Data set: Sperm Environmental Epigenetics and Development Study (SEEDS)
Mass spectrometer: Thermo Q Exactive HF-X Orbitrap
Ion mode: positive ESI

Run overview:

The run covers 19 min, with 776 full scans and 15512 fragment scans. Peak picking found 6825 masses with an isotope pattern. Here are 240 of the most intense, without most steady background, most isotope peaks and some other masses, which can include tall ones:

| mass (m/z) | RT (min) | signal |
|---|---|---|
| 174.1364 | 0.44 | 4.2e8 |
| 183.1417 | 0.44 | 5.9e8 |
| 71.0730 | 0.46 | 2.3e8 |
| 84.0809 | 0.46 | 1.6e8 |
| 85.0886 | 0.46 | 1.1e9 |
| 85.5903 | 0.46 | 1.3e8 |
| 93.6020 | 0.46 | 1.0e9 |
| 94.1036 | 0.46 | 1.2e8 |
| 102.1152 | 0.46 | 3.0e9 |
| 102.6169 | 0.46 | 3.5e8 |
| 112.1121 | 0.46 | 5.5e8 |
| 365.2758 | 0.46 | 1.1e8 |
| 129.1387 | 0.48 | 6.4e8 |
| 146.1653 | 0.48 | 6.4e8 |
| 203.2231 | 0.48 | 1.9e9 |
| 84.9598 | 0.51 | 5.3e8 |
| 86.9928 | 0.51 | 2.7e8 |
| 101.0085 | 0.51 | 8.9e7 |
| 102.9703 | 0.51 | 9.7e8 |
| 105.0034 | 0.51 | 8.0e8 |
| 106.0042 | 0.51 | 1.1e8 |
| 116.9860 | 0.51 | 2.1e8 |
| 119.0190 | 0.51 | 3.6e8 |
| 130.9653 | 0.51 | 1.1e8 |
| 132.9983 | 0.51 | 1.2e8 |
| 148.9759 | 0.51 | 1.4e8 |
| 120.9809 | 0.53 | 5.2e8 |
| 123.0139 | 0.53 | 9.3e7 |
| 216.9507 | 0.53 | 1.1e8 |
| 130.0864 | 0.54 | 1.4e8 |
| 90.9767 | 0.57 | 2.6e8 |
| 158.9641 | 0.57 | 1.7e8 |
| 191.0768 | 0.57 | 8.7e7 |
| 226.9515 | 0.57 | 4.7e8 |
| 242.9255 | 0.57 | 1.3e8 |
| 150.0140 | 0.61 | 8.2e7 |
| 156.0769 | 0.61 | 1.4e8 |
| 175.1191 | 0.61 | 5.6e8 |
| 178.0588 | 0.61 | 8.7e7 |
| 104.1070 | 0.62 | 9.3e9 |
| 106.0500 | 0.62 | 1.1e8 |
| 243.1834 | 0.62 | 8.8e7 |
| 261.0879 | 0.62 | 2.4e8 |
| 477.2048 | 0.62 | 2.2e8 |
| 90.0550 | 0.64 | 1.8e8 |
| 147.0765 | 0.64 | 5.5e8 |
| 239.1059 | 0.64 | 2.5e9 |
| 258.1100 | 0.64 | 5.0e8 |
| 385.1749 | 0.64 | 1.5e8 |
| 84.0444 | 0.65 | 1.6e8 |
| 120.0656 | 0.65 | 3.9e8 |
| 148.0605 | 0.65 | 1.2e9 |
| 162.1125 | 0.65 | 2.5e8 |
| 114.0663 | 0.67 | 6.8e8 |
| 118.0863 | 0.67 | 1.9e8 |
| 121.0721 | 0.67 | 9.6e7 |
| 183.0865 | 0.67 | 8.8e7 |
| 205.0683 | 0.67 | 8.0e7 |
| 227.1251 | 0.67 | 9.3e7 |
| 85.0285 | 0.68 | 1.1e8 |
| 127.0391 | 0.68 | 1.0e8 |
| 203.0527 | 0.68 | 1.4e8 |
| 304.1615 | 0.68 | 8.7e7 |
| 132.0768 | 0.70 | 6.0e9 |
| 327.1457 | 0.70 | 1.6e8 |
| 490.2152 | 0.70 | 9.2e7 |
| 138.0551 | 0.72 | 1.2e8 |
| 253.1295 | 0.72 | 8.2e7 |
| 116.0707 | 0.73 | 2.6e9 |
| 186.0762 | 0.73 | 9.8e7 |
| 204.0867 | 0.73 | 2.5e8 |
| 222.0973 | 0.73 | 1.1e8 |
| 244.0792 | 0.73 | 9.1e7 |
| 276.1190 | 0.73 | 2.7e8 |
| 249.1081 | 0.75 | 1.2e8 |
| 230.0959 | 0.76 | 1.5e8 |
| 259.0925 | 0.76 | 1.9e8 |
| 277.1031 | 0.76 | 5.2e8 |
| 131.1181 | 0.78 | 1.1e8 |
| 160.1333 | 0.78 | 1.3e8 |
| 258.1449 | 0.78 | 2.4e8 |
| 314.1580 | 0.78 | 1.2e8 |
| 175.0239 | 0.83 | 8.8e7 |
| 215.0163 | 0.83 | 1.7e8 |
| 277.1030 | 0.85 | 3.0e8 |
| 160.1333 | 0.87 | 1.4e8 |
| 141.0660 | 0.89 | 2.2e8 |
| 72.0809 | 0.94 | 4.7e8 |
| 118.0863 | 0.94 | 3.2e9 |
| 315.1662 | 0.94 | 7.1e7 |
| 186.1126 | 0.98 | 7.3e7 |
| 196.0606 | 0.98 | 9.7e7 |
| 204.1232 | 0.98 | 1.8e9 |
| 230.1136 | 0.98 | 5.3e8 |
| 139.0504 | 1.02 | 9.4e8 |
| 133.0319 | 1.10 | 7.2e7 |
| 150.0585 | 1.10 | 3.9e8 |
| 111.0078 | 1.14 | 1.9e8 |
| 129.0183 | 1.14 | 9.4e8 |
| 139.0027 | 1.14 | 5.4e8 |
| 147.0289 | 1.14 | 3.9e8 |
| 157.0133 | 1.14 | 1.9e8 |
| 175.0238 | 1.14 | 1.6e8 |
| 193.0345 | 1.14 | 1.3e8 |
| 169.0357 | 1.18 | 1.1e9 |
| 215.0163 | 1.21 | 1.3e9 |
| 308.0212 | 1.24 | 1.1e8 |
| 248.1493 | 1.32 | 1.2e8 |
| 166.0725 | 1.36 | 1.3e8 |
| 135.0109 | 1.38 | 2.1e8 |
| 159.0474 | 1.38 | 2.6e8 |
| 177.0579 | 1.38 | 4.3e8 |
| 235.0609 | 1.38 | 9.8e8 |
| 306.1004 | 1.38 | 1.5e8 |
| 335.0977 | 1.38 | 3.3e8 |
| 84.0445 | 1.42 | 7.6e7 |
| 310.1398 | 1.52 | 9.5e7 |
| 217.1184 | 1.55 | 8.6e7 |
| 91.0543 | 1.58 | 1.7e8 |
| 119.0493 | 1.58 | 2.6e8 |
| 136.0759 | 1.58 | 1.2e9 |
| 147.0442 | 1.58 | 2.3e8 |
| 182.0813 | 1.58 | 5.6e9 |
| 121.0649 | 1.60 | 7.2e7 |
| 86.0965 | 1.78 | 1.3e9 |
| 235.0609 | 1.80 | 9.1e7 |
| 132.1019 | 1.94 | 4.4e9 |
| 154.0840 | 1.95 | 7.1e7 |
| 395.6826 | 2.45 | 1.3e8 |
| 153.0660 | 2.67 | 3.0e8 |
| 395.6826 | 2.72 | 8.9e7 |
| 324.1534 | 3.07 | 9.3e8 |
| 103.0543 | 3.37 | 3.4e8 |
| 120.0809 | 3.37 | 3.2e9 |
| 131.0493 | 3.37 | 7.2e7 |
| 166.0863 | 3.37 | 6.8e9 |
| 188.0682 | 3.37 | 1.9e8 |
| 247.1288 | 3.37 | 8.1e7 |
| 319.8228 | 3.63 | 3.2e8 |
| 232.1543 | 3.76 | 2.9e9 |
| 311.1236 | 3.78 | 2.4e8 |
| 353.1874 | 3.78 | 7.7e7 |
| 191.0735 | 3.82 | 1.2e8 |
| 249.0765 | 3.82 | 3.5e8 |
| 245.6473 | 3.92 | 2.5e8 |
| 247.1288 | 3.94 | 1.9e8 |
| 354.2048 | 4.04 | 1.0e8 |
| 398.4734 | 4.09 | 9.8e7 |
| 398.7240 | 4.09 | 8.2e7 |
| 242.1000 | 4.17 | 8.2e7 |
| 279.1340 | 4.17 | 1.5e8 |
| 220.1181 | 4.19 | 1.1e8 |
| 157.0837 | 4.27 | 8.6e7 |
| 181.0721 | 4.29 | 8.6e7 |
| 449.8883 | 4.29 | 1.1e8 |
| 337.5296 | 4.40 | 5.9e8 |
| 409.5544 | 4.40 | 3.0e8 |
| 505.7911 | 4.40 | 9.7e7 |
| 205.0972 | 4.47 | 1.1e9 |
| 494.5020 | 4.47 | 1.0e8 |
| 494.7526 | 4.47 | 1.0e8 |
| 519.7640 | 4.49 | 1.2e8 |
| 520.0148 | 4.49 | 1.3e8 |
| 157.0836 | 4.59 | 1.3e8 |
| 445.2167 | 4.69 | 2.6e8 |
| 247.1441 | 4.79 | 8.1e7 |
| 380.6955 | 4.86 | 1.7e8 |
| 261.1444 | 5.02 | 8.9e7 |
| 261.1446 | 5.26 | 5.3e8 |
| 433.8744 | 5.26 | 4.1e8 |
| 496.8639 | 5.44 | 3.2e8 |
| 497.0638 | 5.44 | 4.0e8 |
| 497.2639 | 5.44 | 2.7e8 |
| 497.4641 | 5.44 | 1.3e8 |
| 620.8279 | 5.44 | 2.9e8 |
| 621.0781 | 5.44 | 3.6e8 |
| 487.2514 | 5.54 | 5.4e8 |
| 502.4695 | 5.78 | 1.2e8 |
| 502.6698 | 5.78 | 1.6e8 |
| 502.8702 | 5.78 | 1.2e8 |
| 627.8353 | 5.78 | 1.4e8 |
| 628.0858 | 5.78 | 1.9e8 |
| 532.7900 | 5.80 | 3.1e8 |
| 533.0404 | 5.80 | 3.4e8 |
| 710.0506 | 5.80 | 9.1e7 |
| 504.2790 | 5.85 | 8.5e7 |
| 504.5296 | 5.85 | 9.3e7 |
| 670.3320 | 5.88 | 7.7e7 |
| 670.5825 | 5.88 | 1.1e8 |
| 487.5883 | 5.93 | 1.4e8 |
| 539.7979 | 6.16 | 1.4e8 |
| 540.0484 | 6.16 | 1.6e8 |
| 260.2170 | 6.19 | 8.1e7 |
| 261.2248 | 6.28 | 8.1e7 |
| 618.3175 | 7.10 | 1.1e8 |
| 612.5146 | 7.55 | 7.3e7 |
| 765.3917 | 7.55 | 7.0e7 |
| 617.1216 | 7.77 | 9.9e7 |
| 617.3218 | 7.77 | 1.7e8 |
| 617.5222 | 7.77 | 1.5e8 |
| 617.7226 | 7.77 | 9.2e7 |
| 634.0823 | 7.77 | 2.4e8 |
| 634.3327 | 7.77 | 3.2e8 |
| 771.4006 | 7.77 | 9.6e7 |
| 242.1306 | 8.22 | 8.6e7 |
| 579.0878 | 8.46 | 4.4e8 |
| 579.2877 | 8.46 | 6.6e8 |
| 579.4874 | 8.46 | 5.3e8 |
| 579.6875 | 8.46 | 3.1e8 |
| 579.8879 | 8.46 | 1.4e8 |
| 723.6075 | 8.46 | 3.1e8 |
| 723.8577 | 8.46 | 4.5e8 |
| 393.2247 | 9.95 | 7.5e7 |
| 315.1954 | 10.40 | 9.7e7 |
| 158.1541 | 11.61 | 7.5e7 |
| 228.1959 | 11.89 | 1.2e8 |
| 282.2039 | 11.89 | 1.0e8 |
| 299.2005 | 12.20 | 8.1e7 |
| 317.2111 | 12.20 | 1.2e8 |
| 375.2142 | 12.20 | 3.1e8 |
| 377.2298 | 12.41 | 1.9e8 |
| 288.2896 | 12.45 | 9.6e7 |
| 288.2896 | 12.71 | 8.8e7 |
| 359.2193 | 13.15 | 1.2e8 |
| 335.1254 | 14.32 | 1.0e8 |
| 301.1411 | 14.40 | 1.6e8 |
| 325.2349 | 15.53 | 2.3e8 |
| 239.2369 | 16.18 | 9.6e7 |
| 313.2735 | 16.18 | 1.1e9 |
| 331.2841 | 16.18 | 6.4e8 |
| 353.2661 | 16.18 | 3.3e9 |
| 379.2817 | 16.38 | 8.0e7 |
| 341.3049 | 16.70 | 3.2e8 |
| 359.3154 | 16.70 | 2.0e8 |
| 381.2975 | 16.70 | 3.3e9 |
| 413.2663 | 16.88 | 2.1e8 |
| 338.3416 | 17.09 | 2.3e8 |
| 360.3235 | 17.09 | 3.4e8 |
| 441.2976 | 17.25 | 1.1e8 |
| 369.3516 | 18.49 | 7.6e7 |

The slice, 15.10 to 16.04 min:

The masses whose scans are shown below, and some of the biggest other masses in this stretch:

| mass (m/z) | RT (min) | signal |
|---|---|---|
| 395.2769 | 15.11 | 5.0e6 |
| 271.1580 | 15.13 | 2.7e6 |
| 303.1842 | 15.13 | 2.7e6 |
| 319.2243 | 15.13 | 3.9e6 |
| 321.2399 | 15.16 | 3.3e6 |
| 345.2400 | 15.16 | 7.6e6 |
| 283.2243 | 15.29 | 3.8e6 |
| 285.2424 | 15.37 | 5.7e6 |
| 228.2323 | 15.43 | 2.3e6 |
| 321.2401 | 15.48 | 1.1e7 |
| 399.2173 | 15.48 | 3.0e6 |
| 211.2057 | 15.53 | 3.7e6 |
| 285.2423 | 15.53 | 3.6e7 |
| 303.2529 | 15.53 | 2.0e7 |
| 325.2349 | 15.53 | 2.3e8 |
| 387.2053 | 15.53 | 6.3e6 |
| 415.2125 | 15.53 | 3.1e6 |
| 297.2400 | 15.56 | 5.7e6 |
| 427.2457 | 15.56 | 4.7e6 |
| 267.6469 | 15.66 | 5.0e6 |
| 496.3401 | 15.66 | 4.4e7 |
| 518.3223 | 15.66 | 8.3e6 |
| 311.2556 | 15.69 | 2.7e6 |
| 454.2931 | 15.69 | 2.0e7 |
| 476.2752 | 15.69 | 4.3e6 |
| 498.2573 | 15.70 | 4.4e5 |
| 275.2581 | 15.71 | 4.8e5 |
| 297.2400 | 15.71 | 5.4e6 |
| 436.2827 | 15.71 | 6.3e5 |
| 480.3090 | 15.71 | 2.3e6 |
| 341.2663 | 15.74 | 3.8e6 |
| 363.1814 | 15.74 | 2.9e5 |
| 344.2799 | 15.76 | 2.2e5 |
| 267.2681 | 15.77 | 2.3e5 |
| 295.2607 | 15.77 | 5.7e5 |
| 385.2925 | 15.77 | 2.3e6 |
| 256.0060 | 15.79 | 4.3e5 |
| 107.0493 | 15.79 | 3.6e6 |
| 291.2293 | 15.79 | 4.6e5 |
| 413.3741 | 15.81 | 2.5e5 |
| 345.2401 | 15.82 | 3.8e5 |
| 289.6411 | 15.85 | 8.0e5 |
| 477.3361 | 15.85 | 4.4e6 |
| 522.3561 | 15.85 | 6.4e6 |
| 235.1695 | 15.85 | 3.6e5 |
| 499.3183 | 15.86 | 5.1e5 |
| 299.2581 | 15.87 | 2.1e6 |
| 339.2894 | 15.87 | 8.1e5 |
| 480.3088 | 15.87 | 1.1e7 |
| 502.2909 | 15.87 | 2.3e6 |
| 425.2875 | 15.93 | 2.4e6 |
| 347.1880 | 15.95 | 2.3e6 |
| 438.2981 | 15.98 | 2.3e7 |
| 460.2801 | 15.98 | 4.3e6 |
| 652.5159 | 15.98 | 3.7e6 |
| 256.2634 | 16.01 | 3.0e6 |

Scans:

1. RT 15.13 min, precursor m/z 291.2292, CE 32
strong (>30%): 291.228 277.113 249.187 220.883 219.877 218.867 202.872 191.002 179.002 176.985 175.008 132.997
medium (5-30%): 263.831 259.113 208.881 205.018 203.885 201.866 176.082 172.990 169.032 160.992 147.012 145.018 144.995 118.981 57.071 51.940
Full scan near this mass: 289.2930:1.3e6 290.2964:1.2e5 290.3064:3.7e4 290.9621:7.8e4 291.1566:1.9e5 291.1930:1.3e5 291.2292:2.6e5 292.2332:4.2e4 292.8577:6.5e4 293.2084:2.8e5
Ion formula probably C17H32NaO2+. This ion alone may not settle the call. Some main peaks are unassigned, so the spectrum may be mixed. The spectrum may be mixed.

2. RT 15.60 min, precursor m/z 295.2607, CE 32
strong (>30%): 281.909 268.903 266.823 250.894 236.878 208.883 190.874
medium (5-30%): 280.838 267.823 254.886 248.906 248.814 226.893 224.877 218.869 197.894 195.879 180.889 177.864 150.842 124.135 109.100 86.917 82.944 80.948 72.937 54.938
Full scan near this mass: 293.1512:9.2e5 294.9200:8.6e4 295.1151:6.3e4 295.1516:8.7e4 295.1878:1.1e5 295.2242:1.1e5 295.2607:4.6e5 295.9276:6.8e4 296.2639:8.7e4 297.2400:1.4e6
Likely inorganic or metal-containing ion. (p = 0.80) The spectrum may be mixed.

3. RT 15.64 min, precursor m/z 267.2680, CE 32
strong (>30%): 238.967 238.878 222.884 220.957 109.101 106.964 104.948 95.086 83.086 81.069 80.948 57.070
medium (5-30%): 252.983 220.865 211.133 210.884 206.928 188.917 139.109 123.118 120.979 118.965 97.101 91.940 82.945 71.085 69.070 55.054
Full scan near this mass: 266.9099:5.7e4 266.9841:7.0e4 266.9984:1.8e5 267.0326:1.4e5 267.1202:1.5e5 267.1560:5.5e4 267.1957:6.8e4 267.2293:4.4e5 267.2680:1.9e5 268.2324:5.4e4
Ion formula probably C18H35O+. The spectrum may be mixed.

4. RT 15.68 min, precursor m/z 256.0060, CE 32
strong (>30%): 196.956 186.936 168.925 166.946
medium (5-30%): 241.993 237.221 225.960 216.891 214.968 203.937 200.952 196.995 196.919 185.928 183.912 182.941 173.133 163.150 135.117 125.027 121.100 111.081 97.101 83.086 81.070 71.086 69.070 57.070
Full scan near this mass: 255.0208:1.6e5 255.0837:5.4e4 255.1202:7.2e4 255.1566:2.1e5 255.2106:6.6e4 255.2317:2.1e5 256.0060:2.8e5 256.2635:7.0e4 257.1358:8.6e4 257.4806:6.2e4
Likely inorganic or metal-containing ion. (p = 0.80)

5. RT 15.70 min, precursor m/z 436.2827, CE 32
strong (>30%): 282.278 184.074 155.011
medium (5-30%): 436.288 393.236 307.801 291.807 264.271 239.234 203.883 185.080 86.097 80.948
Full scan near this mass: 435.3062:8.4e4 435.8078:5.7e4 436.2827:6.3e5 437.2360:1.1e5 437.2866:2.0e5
A weak lead: LPE 16:0, C21H44NO7P, [M+H-H2O]+. A better scan would help confirm this. (p = 0.68).
Assigned peaks:
  m/z 86.097 C5H12N+
  m/z 155.011 C3H8O5P+
  m/z 184.074 C5H15NO4P+

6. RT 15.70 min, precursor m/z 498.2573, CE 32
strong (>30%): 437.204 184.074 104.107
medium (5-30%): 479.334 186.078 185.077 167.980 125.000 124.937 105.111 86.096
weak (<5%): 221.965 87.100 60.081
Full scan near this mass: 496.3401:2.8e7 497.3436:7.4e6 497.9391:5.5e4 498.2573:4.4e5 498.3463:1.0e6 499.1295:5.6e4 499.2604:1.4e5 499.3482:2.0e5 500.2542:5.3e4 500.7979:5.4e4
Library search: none. No formula scored well. Low-mass fragments fit 104.107 C5H14NO+, 86.096 C5H12N+. The spectrum may be mixed.

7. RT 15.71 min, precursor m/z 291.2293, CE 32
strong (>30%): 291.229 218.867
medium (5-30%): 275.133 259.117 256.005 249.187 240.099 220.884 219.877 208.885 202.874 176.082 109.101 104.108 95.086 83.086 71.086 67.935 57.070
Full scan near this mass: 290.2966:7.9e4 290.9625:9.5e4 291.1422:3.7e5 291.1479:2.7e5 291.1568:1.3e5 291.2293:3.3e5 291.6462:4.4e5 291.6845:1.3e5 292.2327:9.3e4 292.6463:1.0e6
Ion formula C17H32NaO2+; adduct and structure open. This ion alone may not settle the call. The spectrum may be mixed.

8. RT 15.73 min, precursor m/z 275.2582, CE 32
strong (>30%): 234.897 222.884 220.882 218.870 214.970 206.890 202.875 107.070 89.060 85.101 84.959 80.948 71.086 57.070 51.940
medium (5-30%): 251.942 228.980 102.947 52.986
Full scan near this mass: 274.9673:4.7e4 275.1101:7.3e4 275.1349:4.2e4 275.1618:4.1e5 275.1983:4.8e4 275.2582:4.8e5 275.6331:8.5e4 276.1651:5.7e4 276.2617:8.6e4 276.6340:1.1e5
Ion formula probably C16H35O3+. The spectrum may be mixed.

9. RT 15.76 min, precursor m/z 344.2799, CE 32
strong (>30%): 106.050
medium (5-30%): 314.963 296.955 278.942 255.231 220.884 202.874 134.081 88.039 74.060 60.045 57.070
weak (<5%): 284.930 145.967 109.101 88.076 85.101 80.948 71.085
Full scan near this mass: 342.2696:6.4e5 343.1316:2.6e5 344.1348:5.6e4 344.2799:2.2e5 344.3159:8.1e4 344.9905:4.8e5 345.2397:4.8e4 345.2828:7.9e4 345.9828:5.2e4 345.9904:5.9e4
Formula C19H37NO4, ion [M+H]+. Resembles Ser-C16:0 (CCCCCCCCCCCCCCCC(=O)NC(CO)C(=O)O) but not peak for peak; possibly an isomer. Chain, branch and double-bond positions are not determined.
Assigned peaks:
  m/z 57.070 C4H9+
  m/z 60.045 C2H6NO+
  m/z 71.085 C5H11+
  m/z 85.101 C6H13+
  m/z 88.039 C3H6NO2+
  m/z 106.050 C3H8NO3+
  m/z 109.101 C8H13+

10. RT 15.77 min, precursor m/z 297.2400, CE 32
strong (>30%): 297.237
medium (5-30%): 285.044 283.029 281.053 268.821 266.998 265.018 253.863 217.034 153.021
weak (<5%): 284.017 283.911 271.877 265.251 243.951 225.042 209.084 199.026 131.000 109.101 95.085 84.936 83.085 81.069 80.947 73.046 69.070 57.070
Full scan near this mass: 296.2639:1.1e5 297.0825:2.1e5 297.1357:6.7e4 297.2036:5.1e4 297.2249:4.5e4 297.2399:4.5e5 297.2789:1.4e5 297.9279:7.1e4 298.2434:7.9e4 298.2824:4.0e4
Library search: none. No formula scored well. Low-mass fragments fit 95.085 C7H11+, 83.085 C6H11+, 81.069 C6H9+, 69.070 C5H9+, 57.070 C4H9+. The spectrum may be mixed.

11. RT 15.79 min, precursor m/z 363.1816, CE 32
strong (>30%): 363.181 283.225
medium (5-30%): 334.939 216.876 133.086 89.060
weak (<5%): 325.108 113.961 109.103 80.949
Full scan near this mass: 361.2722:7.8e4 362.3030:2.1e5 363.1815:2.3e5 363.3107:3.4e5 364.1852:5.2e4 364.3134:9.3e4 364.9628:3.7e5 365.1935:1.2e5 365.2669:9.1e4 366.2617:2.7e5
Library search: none. No formula scored well. Mass differences fit SO3 to 283.225. Low-mass fragments fit 133.086 C6H13O3+, 89.060 C4H9O2+. The spectrum may be mixed.

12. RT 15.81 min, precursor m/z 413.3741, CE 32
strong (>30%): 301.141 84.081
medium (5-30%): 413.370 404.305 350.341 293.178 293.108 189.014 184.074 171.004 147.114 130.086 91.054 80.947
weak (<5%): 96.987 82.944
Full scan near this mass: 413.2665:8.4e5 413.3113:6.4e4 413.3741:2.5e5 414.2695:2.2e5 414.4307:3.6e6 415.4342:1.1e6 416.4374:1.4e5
[M+H]+ of C24H48N2O3; probably Lys-C18:0, CCCCCCCCCCCCCCCCCC(=O)NC(CCCCN)C(=O)O or a near isomer. The spectrum may be mixed.

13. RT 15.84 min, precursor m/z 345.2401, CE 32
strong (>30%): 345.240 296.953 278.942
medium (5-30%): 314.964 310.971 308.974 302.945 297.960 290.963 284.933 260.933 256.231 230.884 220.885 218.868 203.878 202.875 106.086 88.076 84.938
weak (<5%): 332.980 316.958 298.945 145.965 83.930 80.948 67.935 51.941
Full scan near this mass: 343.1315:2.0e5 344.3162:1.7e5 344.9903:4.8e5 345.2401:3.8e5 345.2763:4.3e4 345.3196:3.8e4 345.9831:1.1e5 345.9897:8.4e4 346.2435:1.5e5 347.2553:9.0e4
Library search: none. No formula scored well. Low-mass fragments fit 106.086 C4H12NO2+, 88.076 C4H10NO+. The spectrum may be mixed.

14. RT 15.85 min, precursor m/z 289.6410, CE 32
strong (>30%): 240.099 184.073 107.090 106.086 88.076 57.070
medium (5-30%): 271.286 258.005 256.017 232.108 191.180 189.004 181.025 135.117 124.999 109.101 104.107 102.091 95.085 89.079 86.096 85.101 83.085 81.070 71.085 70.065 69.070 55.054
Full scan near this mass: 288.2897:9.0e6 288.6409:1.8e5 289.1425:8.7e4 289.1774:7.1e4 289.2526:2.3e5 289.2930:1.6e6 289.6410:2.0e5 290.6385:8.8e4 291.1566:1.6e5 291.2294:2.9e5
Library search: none. No formula scored well. Low-mass fragments fit 88.076 C4H10NO+, 85.101 C6H13+, 83.085 C6H11+, 81.070 C6H9+, 71.085 C5H11+, 70.065 C4H8N+, 69.070 C5H9+, 57.070 C4H9+, 55.054 C4H7+. The spectrum may be mixed.

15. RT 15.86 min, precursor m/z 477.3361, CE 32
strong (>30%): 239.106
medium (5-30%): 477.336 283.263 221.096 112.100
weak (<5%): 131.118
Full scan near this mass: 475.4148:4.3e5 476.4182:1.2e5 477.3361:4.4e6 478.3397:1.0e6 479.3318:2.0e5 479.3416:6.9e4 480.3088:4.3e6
Likely formula C24H48N2O5S ([M+H]+, ion C24H49N2O5S+). (p = 0.96).
Assigned peaks:
  m/z 131.118 C6H15N2O+
  m/z 283.263 C18H35O2+
  m/z 477.336 C24H49N2O5S+ precursor
Structure candidates for C24H48N2O5S [M+H]+, most likely first:
  CCCCCCCCCCCCCCCC(=O)OCCN1CCN(CCS(=O)(=O)O)CC1 (in silico) (0.23)
  none of these (0.77)

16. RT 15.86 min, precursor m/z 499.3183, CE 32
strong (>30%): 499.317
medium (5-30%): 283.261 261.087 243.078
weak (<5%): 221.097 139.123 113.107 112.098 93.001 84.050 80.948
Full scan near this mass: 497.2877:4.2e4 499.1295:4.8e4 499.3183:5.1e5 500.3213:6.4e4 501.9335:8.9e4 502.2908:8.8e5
Ion formula C24H48N2NaO5S+; adduct and structure open. This ion alone may not settle the call.

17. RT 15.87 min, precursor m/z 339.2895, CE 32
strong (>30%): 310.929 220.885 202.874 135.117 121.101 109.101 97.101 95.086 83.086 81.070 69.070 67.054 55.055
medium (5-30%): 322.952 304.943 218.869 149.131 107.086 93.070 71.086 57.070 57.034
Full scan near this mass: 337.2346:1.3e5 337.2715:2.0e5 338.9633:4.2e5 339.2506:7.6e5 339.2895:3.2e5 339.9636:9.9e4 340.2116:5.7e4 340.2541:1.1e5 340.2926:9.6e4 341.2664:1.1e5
Ion formula C21H39O3+; adduct and structure open. Possibly formed in the source. (p = 1.00).
Assigned peaks:
  m/z 55.055 C4H7+
  m/z 57.034 C3H5O+
  m/z 57.070 C4H9+
  m/z 67.054 C5H7+
  m/z 69.070 C5H9+
  m/z 71.086 C5H11+
  m/z 81.070 C6H9+
  m/z 83.086 C6H11+
  m/z 93.070 C7H9+
  m/z 95.086 C7H11+
  m/z 97.101 C7H13+
  m/z 107.086 C8H11+
  m/z 109.101 C8H13+
  m/z 121.101 C9H13+
  m/z 135.117 C10H15+

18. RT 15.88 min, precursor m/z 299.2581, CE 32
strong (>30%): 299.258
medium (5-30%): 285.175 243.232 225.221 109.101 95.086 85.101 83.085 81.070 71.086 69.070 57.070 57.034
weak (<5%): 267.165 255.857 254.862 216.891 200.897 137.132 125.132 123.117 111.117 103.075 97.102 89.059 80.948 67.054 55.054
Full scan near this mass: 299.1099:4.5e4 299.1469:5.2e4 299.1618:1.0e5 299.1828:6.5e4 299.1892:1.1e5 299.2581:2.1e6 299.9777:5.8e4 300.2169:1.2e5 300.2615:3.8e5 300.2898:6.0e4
Ion formula C18H35O3+; adduct and structure open. (p = 1.00). Class: Glycerolipids.
Assigned peaks:
  m/z 55.054 C4H7+
  m/z 57.034 C3H5O+
  m/z 57.070 C4H9+
  m/z 67.054 C5H7+
  m/z 69.070 C5H9+
  m/z 71.086 C5H11+
  m/z 81.070 C6H9+
  m/z 83.085 C6H11+
  m/z 85.101 C6H13+
  m/z 95.086 C7H11+
  m/z 97.102 C7H13+
  m/z 103.075 C5H11O2+
  m/z 109.101 C8H13+
  m/z 111.117 C8H15+
  m/z 123.117 C9H15+
  m/z 125.132 C9H17+
  m/z 137.132 C10H17+
  m/z 225.221 C15H29O+
  m/z 243.232 C15H31O2+
  m/z 299.258 C18H35O3+ precursor

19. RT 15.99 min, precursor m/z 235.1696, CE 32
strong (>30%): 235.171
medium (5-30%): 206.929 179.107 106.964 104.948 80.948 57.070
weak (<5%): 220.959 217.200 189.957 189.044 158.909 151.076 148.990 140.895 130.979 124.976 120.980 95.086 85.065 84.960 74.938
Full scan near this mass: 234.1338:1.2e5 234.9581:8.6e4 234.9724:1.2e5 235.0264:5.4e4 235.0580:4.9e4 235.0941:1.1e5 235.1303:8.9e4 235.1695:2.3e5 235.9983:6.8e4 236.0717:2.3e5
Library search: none. No formula scored well. Mass differences fit C4H8 to 179.107. Low-mass fragments fit 95.086 C7H11+, 85.065 C5H9O+, 57.070 C4H9+. The spectrum may be mixed.

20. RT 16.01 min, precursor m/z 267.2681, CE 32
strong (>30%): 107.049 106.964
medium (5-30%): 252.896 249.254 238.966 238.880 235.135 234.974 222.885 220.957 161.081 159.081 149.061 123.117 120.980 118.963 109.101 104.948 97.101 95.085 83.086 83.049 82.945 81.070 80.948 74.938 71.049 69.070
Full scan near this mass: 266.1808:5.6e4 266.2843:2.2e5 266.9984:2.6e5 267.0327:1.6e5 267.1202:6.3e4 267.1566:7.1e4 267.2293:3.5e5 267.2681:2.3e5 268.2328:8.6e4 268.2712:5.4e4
Ion formula probably C18H35O+. The spectrum may be mixed.

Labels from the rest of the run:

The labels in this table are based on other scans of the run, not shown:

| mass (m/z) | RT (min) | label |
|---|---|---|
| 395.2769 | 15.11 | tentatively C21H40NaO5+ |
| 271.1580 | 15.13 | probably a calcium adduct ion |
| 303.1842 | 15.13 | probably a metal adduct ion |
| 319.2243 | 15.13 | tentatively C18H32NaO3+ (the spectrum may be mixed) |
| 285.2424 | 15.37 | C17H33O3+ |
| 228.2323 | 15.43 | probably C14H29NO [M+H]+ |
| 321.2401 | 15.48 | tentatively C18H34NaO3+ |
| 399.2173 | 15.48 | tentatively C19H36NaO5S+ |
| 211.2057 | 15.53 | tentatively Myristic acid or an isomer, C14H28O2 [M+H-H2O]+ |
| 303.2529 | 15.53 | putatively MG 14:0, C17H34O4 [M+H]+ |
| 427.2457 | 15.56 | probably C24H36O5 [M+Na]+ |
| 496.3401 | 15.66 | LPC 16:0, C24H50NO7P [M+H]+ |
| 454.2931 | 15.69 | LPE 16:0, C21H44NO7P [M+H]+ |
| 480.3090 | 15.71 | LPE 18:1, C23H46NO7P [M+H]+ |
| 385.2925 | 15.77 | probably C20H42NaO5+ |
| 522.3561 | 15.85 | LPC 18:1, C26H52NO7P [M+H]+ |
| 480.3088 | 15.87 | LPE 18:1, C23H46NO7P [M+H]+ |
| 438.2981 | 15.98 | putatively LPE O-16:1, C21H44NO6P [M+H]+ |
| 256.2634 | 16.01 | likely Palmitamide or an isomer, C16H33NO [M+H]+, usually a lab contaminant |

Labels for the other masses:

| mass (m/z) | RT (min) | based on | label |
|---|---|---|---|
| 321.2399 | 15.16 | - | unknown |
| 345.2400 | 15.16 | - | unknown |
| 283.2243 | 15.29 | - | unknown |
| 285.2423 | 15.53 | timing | probably [M+H-H2O]+ of the molecule that gives 303.2529 (putatively MG 14:0) |
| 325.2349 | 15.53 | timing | probably [M+Na]+ of the molecule that gives 303.2529 (putatively MG 14:0) |
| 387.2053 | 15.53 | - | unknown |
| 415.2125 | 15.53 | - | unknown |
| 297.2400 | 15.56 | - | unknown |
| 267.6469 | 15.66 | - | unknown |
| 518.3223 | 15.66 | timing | probably [M+Na]+ of the molecule that gives 496.3401 (LPC 16:0) |
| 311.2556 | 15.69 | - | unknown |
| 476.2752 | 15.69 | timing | probably [M+Na]+ of the molecule that gives 454.2931 (LPE 16:0) |
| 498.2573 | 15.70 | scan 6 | unknown |
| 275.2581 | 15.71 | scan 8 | tentatively C16H35O3+ (the spectrum may be mixed) |
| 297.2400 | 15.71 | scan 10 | unknown |
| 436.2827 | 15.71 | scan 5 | tentatively LPE 16:0, C21H44NO7P [M+H-H2O]+ |
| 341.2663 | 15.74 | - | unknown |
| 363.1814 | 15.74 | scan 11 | unknown |
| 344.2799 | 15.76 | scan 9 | tentatively Ser-C16:0 or an isomer, C19H37NO4 [M+H]+ |
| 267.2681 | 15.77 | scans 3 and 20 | tentatively C18H35O+ (the spectrum may be mixed) |
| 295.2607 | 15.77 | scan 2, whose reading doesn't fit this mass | unknown |
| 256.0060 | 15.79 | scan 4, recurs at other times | probably an inorganic or metal-containing ion (perhaps background, or a peak's tail) |
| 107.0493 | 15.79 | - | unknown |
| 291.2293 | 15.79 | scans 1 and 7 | tentatively C17H32NaO2+ (the spectrum may be mixed) |
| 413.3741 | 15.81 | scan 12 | likely Lys-C18:0 or an isomer, C24H48N2O3 [M+H]+ (the spectrum may be mixed) |
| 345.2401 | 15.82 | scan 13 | unknown |
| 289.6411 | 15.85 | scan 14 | unknown |
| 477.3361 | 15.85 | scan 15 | probably C24H48N2O5S [M+H]+ |
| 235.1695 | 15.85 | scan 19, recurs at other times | unknown (perhaps background, or a peak's tail) |
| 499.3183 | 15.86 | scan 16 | probably C24H48N2NaO5S+ |
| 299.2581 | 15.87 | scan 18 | C18H35O3+ |
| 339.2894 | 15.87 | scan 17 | C21H39O3+ |
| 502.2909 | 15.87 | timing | probably [M+Na]+ of the molecule that gives 480.3088 (LPE 18:1) |
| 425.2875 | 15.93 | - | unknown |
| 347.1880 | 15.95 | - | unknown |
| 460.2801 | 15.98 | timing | probably [M+Na]+ of the molecule that gives 438.2981 (putatively LPE O-16:1) |
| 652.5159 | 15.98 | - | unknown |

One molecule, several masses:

- At 15.53 min, 3 masses probably come from one molecule, putatively MG 14:0 (C17H34O4): 303.2529 [M+H]+, 325.2349 [M+Na]+ and 285.2423 [M+H-H2O]+.
- At 15.66 min, 2 masses probably come from one molecule, LPC 16:0 (C24H50NO7P): 496.3401 [M+H]+ and 518.3223 [M+Na]+.
- At 15.69 min, 2 masses probably come from one molecule, LPE 16:0 (C21H44NO7P): 454.2931 [M+H]+ and 476.2752 [M+Na]+.
- At 15.87 min, 2 masses probably come from one molecule, LPE 18:1 (C23H46NO7P): 480.3088 [M+H]+ and 502.2909 [M+Na]+.
- At 15.98 min, 2 masses probably come from one molecule, putatively LPE O-16:1 (C21H44NO6P): 438.2981 [M+H]+ and 460.2801 [M+Na]+.